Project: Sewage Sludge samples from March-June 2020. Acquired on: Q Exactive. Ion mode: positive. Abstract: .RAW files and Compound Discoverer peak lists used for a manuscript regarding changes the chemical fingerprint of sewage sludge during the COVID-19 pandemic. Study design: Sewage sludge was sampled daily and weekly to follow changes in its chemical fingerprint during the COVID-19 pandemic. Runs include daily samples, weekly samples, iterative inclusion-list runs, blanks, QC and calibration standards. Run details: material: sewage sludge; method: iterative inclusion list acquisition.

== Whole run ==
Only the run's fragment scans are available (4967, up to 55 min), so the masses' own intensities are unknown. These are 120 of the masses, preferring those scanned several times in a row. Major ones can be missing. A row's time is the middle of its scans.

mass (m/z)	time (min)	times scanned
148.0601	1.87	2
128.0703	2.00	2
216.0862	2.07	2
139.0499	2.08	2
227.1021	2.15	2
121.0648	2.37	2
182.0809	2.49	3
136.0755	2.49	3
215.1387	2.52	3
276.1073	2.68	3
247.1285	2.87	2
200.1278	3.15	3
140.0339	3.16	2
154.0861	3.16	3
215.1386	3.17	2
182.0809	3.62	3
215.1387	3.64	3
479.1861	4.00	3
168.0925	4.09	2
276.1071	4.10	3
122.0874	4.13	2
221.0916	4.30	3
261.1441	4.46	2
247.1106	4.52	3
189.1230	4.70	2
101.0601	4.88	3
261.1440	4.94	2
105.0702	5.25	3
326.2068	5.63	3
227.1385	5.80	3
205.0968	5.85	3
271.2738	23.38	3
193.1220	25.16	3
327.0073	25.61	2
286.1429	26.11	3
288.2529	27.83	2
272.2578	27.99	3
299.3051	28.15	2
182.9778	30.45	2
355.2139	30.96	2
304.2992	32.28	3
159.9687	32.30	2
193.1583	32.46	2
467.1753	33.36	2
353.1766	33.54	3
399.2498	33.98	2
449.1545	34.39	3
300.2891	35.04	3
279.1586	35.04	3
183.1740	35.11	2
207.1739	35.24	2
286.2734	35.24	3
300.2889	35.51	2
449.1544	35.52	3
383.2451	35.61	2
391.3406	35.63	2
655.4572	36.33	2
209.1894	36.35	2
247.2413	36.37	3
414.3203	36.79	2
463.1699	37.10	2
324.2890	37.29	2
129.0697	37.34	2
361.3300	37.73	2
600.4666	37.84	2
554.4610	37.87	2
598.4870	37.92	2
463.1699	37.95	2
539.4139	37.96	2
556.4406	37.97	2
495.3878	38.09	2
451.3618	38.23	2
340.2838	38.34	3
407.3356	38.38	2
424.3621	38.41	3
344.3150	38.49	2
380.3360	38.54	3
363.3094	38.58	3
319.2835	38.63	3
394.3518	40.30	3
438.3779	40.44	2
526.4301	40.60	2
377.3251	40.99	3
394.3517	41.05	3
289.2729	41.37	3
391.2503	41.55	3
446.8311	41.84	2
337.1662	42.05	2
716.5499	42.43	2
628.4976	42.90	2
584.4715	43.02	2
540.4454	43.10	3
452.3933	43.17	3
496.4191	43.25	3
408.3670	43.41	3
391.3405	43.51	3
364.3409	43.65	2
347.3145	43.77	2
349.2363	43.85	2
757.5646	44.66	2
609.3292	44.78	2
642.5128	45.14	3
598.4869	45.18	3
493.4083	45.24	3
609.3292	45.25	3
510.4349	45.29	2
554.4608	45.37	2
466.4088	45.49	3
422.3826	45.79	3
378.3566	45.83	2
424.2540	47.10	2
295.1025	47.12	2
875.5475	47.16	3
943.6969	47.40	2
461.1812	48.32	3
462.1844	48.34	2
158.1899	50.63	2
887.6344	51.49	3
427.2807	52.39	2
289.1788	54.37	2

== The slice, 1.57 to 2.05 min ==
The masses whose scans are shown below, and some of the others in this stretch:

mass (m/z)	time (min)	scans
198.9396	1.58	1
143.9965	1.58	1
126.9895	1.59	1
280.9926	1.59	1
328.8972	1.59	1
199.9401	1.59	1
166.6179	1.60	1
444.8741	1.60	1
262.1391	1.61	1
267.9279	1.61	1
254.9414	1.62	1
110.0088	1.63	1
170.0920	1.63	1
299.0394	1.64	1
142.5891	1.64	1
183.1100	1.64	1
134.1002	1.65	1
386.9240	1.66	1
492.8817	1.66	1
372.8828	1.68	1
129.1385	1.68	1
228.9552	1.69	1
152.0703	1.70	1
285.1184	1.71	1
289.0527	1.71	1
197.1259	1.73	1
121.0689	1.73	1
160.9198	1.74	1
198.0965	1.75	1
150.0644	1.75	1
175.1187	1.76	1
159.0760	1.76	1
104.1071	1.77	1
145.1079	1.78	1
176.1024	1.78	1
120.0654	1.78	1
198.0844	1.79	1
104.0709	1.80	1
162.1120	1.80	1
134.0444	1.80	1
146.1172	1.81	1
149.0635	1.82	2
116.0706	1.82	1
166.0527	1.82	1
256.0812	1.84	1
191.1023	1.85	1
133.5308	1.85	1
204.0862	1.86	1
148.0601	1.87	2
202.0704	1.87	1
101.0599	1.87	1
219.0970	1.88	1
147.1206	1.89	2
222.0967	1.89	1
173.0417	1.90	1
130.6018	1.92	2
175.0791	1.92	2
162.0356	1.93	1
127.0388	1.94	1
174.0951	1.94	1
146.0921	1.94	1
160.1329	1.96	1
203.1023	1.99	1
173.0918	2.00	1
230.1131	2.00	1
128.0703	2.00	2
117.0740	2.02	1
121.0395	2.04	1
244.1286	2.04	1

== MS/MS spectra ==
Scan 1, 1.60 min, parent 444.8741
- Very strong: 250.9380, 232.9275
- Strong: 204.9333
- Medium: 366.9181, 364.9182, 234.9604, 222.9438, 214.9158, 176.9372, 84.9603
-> Likely inorganic or metal-containing ion. (p = 0.65)

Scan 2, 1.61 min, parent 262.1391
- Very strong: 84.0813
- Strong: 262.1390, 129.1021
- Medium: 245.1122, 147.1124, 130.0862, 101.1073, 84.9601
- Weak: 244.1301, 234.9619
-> Ion C10H20N3O5+, likely [M+H]+ of C10H19N3O5; structure open. (p = 0.97). Likely class: Carboxylic acids and derivatives.
Structure candidates for C10H19N3O5 [M+H]+, most likely first: Aspartylysine, NCCCCC(NC(=O)CC(N)C(=O)O)C(=O)O (0.48); Alpha-Aspartyl-lysine, NCCCCC(NC(=O)C(N)CC(=O)O)C(=O)O (0.03); not listed (0.49)
Peak assignments: 262.1390 = C10H20N3O5+ precursor; 147.1124 = C6H15N2O2+ loss of C4H5NO3; 130.0862 = C6H12NO2+ loss of C4H8N2O3; 129.1021 = C6H13N2O+ loss of C4H7NO4; 101.1073 = C5H13N2+ loss of C5H7NO5; 84.0813 = C5H10N+ loss of C5H10N2O5

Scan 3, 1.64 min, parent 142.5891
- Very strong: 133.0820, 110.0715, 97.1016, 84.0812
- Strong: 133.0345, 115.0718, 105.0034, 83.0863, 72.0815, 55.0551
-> No formula scored well. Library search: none.

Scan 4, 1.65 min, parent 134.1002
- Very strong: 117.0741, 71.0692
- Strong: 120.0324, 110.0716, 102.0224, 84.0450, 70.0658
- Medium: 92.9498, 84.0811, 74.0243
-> Composition C5H13N2O2+; not identified further. What was isolated is the M+1 isotope of that ion.

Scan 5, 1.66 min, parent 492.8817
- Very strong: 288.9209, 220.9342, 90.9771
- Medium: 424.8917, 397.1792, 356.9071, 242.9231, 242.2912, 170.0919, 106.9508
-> Likely inorganic or metal-containing ion. (p = 0.80)

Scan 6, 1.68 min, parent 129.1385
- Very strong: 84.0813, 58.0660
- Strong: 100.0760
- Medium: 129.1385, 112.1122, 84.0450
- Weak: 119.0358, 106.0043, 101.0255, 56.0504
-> Ion C7H17N2+, likely [M+H]+ of C7H16N2; structure open. (p = 0.78). Likely class: Organonitrogen compounds.
Structure candidates for C7H16N2 [M+H]+, most likely first: N'-[(E)-but-2-enyl]propane-1,3-diamine, CC=CCNCCCN (0.17); N'-(cyclopropylmethyl)propane-1,3-diamine, NCCCNCC1CC1 (0.05); not listed (0.78)
Peak assignments: 129.1385 = C7H17N2+ precursor; 112.1122 = C7H14N+ loss of NH3; 84.0813 = C5H10N+ loss of C2H7N; 58.0660 = C3H8N+ loss of C4H9N

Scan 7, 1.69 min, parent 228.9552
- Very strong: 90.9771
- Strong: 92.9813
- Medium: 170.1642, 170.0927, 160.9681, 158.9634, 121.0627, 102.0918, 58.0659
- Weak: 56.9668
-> Likely inorganic or metal-containing ion. (p = 0.80)

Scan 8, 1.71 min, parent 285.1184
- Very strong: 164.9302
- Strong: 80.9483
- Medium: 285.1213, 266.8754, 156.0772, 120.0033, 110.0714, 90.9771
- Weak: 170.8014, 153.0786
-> By mass alone: 156.0772 C6H10N3O2+, 110.0714 C5H8N3+. No formula scored well. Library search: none.

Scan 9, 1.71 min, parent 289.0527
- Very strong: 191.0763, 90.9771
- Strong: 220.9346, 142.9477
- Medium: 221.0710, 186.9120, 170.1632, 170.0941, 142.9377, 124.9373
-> Likely inorganic or metal-containing ion. (p = 0.65)

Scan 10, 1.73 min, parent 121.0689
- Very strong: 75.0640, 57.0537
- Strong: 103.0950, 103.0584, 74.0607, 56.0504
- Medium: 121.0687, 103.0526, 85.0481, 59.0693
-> Composition C4H10NO3+; not identified further. What was isolated is the M+1 isotope of that ion.

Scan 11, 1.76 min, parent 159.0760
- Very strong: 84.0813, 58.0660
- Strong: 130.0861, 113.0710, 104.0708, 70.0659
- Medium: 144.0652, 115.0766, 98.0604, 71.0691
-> Composition C6H11N2O3+; not identified further. (p = 0.99).
Peak assignments: 113.0710 = C5H9N2O+ loss of CH2O2; 104.0708 = C4H10NO2+ loss of C2HNO; 98.0604 = C5H8NO+ loss of CH3NO2; 84.0813 = C5H10N+ loss of CHNO3; 70.0659 = C4H8N+ loss of C2H3NO3; 58.0660 = C3H8N+ loss of C3H3NO3

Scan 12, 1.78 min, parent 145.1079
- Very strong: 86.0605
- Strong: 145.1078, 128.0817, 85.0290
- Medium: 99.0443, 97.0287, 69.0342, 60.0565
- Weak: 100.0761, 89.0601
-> [M+H]+ of C5H12N4O, probably 4-guanidinobutanamide, NC(=O)CCCN=C(N)N. (p = 0.78).
Structure candidates for C5H12N4O [M+H]+, most likely first: 4-guanidinobutanamide, NC(=O)CCCN=C(N)N (0.78); not listed (0.22)
Peak assignments: 145.1078 = C5H13N4O+ precursor; 128.0817 = C5H10N3O+ loss of NH3; 86.0605 = C4H8NO+ loss of CH5N3

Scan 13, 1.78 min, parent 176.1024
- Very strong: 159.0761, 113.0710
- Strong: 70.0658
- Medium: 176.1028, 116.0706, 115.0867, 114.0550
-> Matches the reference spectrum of Citrulline. Formula C6H13N3O3, ion [M+H]+, structure NC(=O)NCCCC(N)C(=O)O. (Organic acids and derivatives > Carboxylic acids and derivatives).
Peak assignments: 176.1028 = C6H14N3O3+ precursor; 159.0761 = C6H11N2O3+ loss of NH3; 116.0706 = C5H10NO2+ loss of CH4N2O; 115.0867 = C5H11N2O+ loss of CH3NO2; 114.0550 = C5H8NO2+ loss of CH6N2O; 113.0710 = C5H9N2O+ loss of CH5NO2; 70.0658 = C4H8N+ loss of C2H6N2O3

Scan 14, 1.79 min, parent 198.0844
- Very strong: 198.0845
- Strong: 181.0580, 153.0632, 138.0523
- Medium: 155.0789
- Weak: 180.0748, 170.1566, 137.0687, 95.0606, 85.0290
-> Elutes with scan 13, and the two masses fit one molecule, C6H13N3O3, as [M+H]+ there and [M+Na]+ here. [M+Na]+ of C6H13N3O3, probably Citrulline, NC(=O)NCCCC(N)C(=O)O. (p = 0.89). Likely class: Carboxylic acids and derivatives.
Structure candidates for C6H13N3O3 [M+Na]+, most likely first: Citrulline, NC(=O)NCCCC(N)C(=O)O (0.89); not listed (0.11)
Peak assignments: 198.0845 = C6H13N3NaO3+ precursor; 181.0580 = C6H10N2NaO3+ loss of NH3; 180.0748 = C6H11N3NaO2+ loss of H2O; 155.0789 = C5H12N2NaO2+ loss of HNCO; 153.0632 = C5H10N2NaO2+ loss of CH3NO; 138.0523 = C5H9NNaO2+ loss of CH4N2O

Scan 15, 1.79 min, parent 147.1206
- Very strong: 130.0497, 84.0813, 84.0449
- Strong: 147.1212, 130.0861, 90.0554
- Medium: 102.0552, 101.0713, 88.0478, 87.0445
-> Composition C7H16NO2+; not identified further. What was isolated is the M+1 isotope of that ion. (p = 0.95)

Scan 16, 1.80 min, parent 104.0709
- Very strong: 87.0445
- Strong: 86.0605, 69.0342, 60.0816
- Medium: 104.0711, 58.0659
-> [M+H]+ of C4H9NO2, probably gamma-Aminobutyric acid, NCCCC(=O)O. (p = 0.73).
Structure candidates for C4H9NO2 [M+H]+, most likely first: gamma-Aminobutyric acid, NCCCC(=O)O (0.73); not listed (0.27)
Peak assignments: 104.0711 = C4H10NO2+ precursor; 87.0445 = C4H7O2+ loss of NH3; 86.0605 = C4H8NO+ loss of H2O; 69.0342 = C4H5O+ loss of H2O + NH3; 60.0816 = C3H10N+ loss of CO2; 58.0659 = C3H8N+ loss of CH2O2

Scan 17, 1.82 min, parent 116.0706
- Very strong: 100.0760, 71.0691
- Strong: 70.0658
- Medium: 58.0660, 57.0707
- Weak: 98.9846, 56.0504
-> Composition C5H10NO2+; not identified further. Possibly formed in the source. Some main peaks are unassigned, so the spectrum may be mixed.

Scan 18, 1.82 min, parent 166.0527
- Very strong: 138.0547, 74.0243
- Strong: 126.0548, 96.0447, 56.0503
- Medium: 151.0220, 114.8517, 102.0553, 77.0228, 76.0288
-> Composition C5H12NO3S+; not identified further. (p = 0.94).
Peak assignments: 102.0553 = C4H8NO2+ loss of CH4OS; 96.0447 = C5H6NO+; 77.0228 = C2H5O3+ loss of C3H7NS; 74.0243 = C2H4NO2+ loss of C3H8OS; 56.0503 = C3H6N+ loss of C2H6O3S

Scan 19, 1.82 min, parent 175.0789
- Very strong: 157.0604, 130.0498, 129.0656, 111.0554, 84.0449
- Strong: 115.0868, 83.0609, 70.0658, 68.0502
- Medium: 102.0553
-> Best ion formula, uncertain: C7H12NO4+. What was isolated is the M+1 isotope of that ion.

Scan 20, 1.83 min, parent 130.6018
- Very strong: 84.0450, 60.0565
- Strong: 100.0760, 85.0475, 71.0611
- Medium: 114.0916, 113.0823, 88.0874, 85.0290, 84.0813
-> No formula scored well. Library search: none.

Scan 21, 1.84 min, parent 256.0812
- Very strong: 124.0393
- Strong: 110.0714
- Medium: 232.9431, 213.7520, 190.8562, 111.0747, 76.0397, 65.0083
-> Composition C11H14NO6+; not identified further. (p = 0.93).
Structure candidates for C11H13NO6 [M+H]+, most likely first: ribosylnicotinic acid, O=C([O-])c1ccc[n+](C2OC(CO)C(O)C2O)c1 (0.47); O=C(OC1OC(CO)C(O)C1O)c1cccnc1 (0.14); O=C(OCC1OC(O)C(O)C1O)c1cccnc1 (0.07); O=C(OC1OC(CO)C(O)C1O)c1ccncc1 (0.04); not listed (0.28)
Peak assignments: 124.0393 = C6H6NO2+ loss of C5H8O4; 76.0397 = C2H6NO2+ loss of C9H8O4

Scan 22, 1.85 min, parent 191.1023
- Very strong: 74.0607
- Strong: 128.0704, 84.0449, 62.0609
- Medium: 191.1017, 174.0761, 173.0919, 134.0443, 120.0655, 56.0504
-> Ion C7H15N2O4+, likely [M+H]+ of C7H14N2O4; structure open. (p = 0.93). Likely class: Carboxylic acids and derivatives.
Peak assignments: 191.1017 = C7H15N2O4+ precursor; 174.0761 = C7H12NO4+ loss of NH3; 173.0919 = C7H13N2O3+ loss of H2O; 134.0443 = C4H8NO4+ loss of C3H7N; 128.0704 = C6H10NO2+ loss of CH5NO2; 120.0655 = C4H10NO3+ loss of C3H5NO; 84.0449 = C4H6NO+ loss of C3H9NO3; 74.0607 = C3H8NO+ loss of C4H7NO3; 62.0609 = C2H8NO+ loss of C5H7NO3; 56.0504 = C3H6N+ loss of C4H9NO4

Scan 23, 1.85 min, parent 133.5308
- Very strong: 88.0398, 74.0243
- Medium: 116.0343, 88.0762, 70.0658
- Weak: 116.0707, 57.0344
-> No formula scored well. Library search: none.

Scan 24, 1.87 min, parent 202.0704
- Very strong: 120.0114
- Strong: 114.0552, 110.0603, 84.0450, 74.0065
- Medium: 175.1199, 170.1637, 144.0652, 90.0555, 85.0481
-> Composition C8H12NO5+; not identified further. This ion alone may not settle the call. Some main peaks are unassigned, so the spectrum may be mixed.

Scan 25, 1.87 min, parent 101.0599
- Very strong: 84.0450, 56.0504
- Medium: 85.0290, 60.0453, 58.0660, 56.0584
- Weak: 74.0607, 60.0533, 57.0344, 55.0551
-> Ion C5H9O2+, likely [M+H]+ of C5H8O2; structure open. Some main peaks are unassigned, so the spectrum may be mixed.

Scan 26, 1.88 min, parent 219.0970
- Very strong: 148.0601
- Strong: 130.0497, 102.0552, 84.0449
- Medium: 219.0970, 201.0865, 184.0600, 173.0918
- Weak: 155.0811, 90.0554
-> Likely Alanine glutamate, CC(N)C(=O)NC(CCC(=O)O)C(=O)O or a close isomer (C8H14N2O5, [M+H]+). (p = 0.82). Likely class: Carboxylic acids and derivatives.
Peak assignments: 219.0970 = C8H15N2O5+ precursor; 201.0865 = C8H13N2O4+ loss of H2O; 184.0600 = C8H10NO4+ loss of H2O + NH3; 173.0918 = C7H13N2O3+ loss of CH2O2; 148.0601 = C5H10NO4+ loss of C3H5NO; 130.0497 = C5H8NO3+ loss of C3H7NO2; 102.0552 = C4H8NO2+ loss of C4H7NO3; 84.0449 = C4H6NO+ loss of C4H9NO4

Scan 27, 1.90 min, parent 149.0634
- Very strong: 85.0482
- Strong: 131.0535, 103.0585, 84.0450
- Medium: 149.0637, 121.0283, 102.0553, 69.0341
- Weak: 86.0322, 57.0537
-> Composition C5H10NO4+; not identified further. What was isolated is the M+1 isotope of that ion.

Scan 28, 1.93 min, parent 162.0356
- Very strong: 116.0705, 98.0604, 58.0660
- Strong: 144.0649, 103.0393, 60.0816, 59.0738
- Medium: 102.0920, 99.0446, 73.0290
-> By mass alone: 103.0393 C4H7O3+, 99.0446 C5H7O2+, 73.0290 C3H5O2+. No formula scored well. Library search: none.

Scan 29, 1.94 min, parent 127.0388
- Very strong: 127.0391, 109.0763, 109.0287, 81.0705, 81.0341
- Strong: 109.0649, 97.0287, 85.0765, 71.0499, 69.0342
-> Composition C6H7O3+; not identified further. (p = 1.00).
Peak assignments: 127.0391 = C6H7O3+ precursor; 109.0287 = C6H5O2+ loss of H2O; 97.0287 = C5H5O2+ loss of CH2O; 81.0341 = C5H5O+ loss of CH2O2; 71.0499 = C4H7O+ loss of C2O2; 69.0342 = C4H5O+ loss of C2H2O2

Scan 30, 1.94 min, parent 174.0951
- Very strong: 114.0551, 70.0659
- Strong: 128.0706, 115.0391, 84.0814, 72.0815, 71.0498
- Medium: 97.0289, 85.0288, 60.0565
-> By mass alone: 84.0814 C5H10N+. No formula scored well. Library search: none.

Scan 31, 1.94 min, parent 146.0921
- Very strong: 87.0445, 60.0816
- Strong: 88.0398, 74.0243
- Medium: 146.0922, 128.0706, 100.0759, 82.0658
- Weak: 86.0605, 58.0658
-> Ion C5H12N3O2+, likely [M+H]+ of C5H11N3O2; structure open. (p = 0.81).
Structure candidates for C5H11N3O2 [M+H]+, most likely first: 4-guanidinobutanoic acid, NC(N)=NCCCC(=O)O (0.24); 4-(hydrazinylmethylideneamino)butanoic acid, NN=CNCCCC(=O)O (0.06); not listed (0.70)
Peak assignments: 146.0922 = C5H12N3O2+ precursor; 88.0398 = C3H6NO2+ loss of C2H6N2; 87.0445 = C4H7O2+ loss of CH5N3; 74.0243 = C2H4NO2+ loss of C3H8N2; 60.0816 = C3H10N+ loss of C2H2N2O2

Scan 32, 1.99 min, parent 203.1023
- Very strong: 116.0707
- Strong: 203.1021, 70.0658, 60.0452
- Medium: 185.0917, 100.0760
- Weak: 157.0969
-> Likely Ser-Pro, NC(CO)C(=O)N1CCCC1C(=O)O or a close isomer (C8H14N2O4, [M+H]+). (p = 0.71). Likely class: Carboxylic acids and derivatives.
Peak assignments: 203.1021 = C8H15N2O4+ precursor; 185.0917 = C8H13N2O3+ loss of H2O; 116.0707 = C5H10NO2+ loss of C3H5NO2; 100.0760 = C5H10NO+ loss of C3H5NO3; 70.0658 = C4H8N+ loss of C4H7NO4; 60.0452 = C2H6NO+ loss of C6H9NO3

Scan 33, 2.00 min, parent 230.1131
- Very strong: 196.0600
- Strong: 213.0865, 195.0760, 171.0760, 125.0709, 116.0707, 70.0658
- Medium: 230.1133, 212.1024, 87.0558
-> Composition C9H16N3O4+; not identified further. (p = 1.00). Likely class: Carboxylic acids and derivatives.
Peak assignments: 230.1133 = C9H16N3O4+ precursor; 213.0865 = C9H13N2O4+ loss of NH3; 195.0760 = C9H11N2O3+ loss of H2O + NH3; 171.0760 = C7H11N2O3+ loss of C2H5NO; 125.0709 = C6H9N2O+ loss of C3H7NO3; 116.0707 = C5H10NO2+ loss of C4H6N2O2; 87.0558 = C3H7N2O+ loss of C6H9NO3; 70.0658 = C4H8N+ loss of C5H8N2O4

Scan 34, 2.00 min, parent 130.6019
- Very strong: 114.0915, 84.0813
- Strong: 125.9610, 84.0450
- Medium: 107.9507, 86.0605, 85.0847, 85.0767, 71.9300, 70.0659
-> No formula scored well. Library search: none.

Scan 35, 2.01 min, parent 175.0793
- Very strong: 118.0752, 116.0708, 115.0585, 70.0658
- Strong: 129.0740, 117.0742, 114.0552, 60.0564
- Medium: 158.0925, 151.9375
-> Ion C7H12NO4+, likely [M+H]+ of C7H11NO4; structure open. What was isolated is the M+1 isotope of that ion. (p = 0.70)

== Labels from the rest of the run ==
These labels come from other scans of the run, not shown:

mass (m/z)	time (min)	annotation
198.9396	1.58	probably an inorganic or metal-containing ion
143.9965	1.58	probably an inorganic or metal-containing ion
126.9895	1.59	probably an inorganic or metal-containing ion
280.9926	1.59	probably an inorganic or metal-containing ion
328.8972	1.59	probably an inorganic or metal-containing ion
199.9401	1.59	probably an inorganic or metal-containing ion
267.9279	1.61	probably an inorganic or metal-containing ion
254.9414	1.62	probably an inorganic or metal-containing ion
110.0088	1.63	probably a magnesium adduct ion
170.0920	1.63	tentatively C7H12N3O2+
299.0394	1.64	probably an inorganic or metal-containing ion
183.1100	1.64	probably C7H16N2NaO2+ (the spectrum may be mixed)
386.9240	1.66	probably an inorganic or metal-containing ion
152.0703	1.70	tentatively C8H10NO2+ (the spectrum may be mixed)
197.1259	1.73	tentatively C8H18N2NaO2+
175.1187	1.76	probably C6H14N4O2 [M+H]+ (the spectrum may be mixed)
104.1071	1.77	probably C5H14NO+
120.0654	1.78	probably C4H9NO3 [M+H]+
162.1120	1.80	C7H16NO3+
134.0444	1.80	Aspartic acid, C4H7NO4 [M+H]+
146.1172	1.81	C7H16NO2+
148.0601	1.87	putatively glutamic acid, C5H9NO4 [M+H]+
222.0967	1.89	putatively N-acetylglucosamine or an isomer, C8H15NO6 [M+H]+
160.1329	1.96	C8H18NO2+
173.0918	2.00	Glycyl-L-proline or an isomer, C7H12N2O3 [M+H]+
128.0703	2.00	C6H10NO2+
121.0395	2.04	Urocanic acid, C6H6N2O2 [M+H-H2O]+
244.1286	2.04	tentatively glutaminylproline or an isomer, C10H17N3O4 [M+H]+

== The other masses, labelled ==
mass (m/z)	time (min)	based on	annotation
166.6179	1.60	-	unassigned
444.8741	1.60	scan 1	probably an inorganic or metal-containing ion
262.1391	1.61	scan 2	probably C10H19N3O5 [M+H]+
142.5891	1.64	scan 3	unassigned
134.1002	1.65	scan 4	perhaps an isotope peak of C5H13N2O2+
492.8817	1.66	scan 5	probably an inorganic or metal-containing ion
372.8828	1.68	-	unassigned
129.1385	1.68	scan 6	probably C7H16N2 [M+H]+
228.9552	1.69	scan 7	probably an inorganic or metal-containing ion
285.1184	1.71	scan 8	unassigned
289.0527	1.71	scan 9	probably an inorganic or metal-containing ion
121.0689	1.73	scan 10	perhaps an isotope peak of C4H10NO3+
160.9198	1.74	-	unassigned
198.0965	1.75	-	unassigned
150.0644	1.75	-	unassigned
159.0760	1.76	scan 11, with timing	probably [M+H-NH3]+ of the molecule that gives 176.1024 (putatively Citrulline)
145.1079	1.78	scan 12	likely 4-guanidinobutanamide, C5H12N4O [M+H]+
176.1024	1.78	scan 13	putatively Citrulline, C6H13N3O3 [M+H]+
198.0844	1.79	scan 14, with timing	probably [M+Na]+ of the molecule that gives 176.1024 (putatively Citrulline)
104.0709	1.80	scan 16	likely gamma-Aminobutyric acid, C4H9NO2 [M+H]+
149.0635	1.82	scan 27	perhaps an isotope peak of C5H10NO4+
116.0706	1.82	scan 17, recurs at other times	probably C5H10NO2+ (the spectrum may be mixed) (perhaps background, or a peak's tail)
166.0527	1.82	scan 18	C5H12NO3S+
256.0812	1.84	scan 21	C11H14NO6+
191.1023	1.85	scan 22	probably C7H14N2O4 [M+H]+
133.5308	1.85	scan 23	unassigned
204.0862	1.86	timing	probably [M+H-H2O]+ of the molecule that gives 222.0967 (putatively N-acetylglucosamine or an isomer)
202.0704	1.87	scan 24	probably C8H12NO5+ (the spectrum may be mixed)
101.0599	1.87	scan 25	probably C5H8O2 [M+H]+ (the spectrum may be mixed)
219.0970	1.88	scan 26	likely Alanine glutamate or an isomer, C8H14N2O5 [M+H]+
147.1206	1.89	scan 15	perhaps an isotope peak of C7H16NO2+
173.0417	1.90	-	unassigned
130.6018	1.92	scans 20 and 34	unassigned
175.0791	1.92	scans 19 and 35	perhaps an isotope peak of C7H12NO4+
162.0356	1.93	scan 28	unassigned
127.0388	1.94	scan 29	C6H7O3+
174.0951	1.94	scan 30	unassigned
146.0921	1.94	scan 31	probably C5H11N3O2 [M+H]+
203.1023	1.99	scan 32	likely Ser-Pro or an isomer, C8H14N2O4 [M+H]+
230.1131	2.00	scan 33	C9H16N3O4+
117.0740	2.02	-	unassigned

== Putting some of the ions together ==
- At 1.78 min, 3 masses probably come from one molecule, putatively Citrulline (C6H13N3O3): 176.1024 [M+H]+, 198.0844 [M+Na]+ and 159.0760 [M+H-NH3]+.
- At 1.89 min, 2 masses probably come from one molecule, putatively N-acetylglucosamine or an isomer (C8H15NO6): 222.0967 [M+H]+ and 204.0862 [M+H-H2O]+.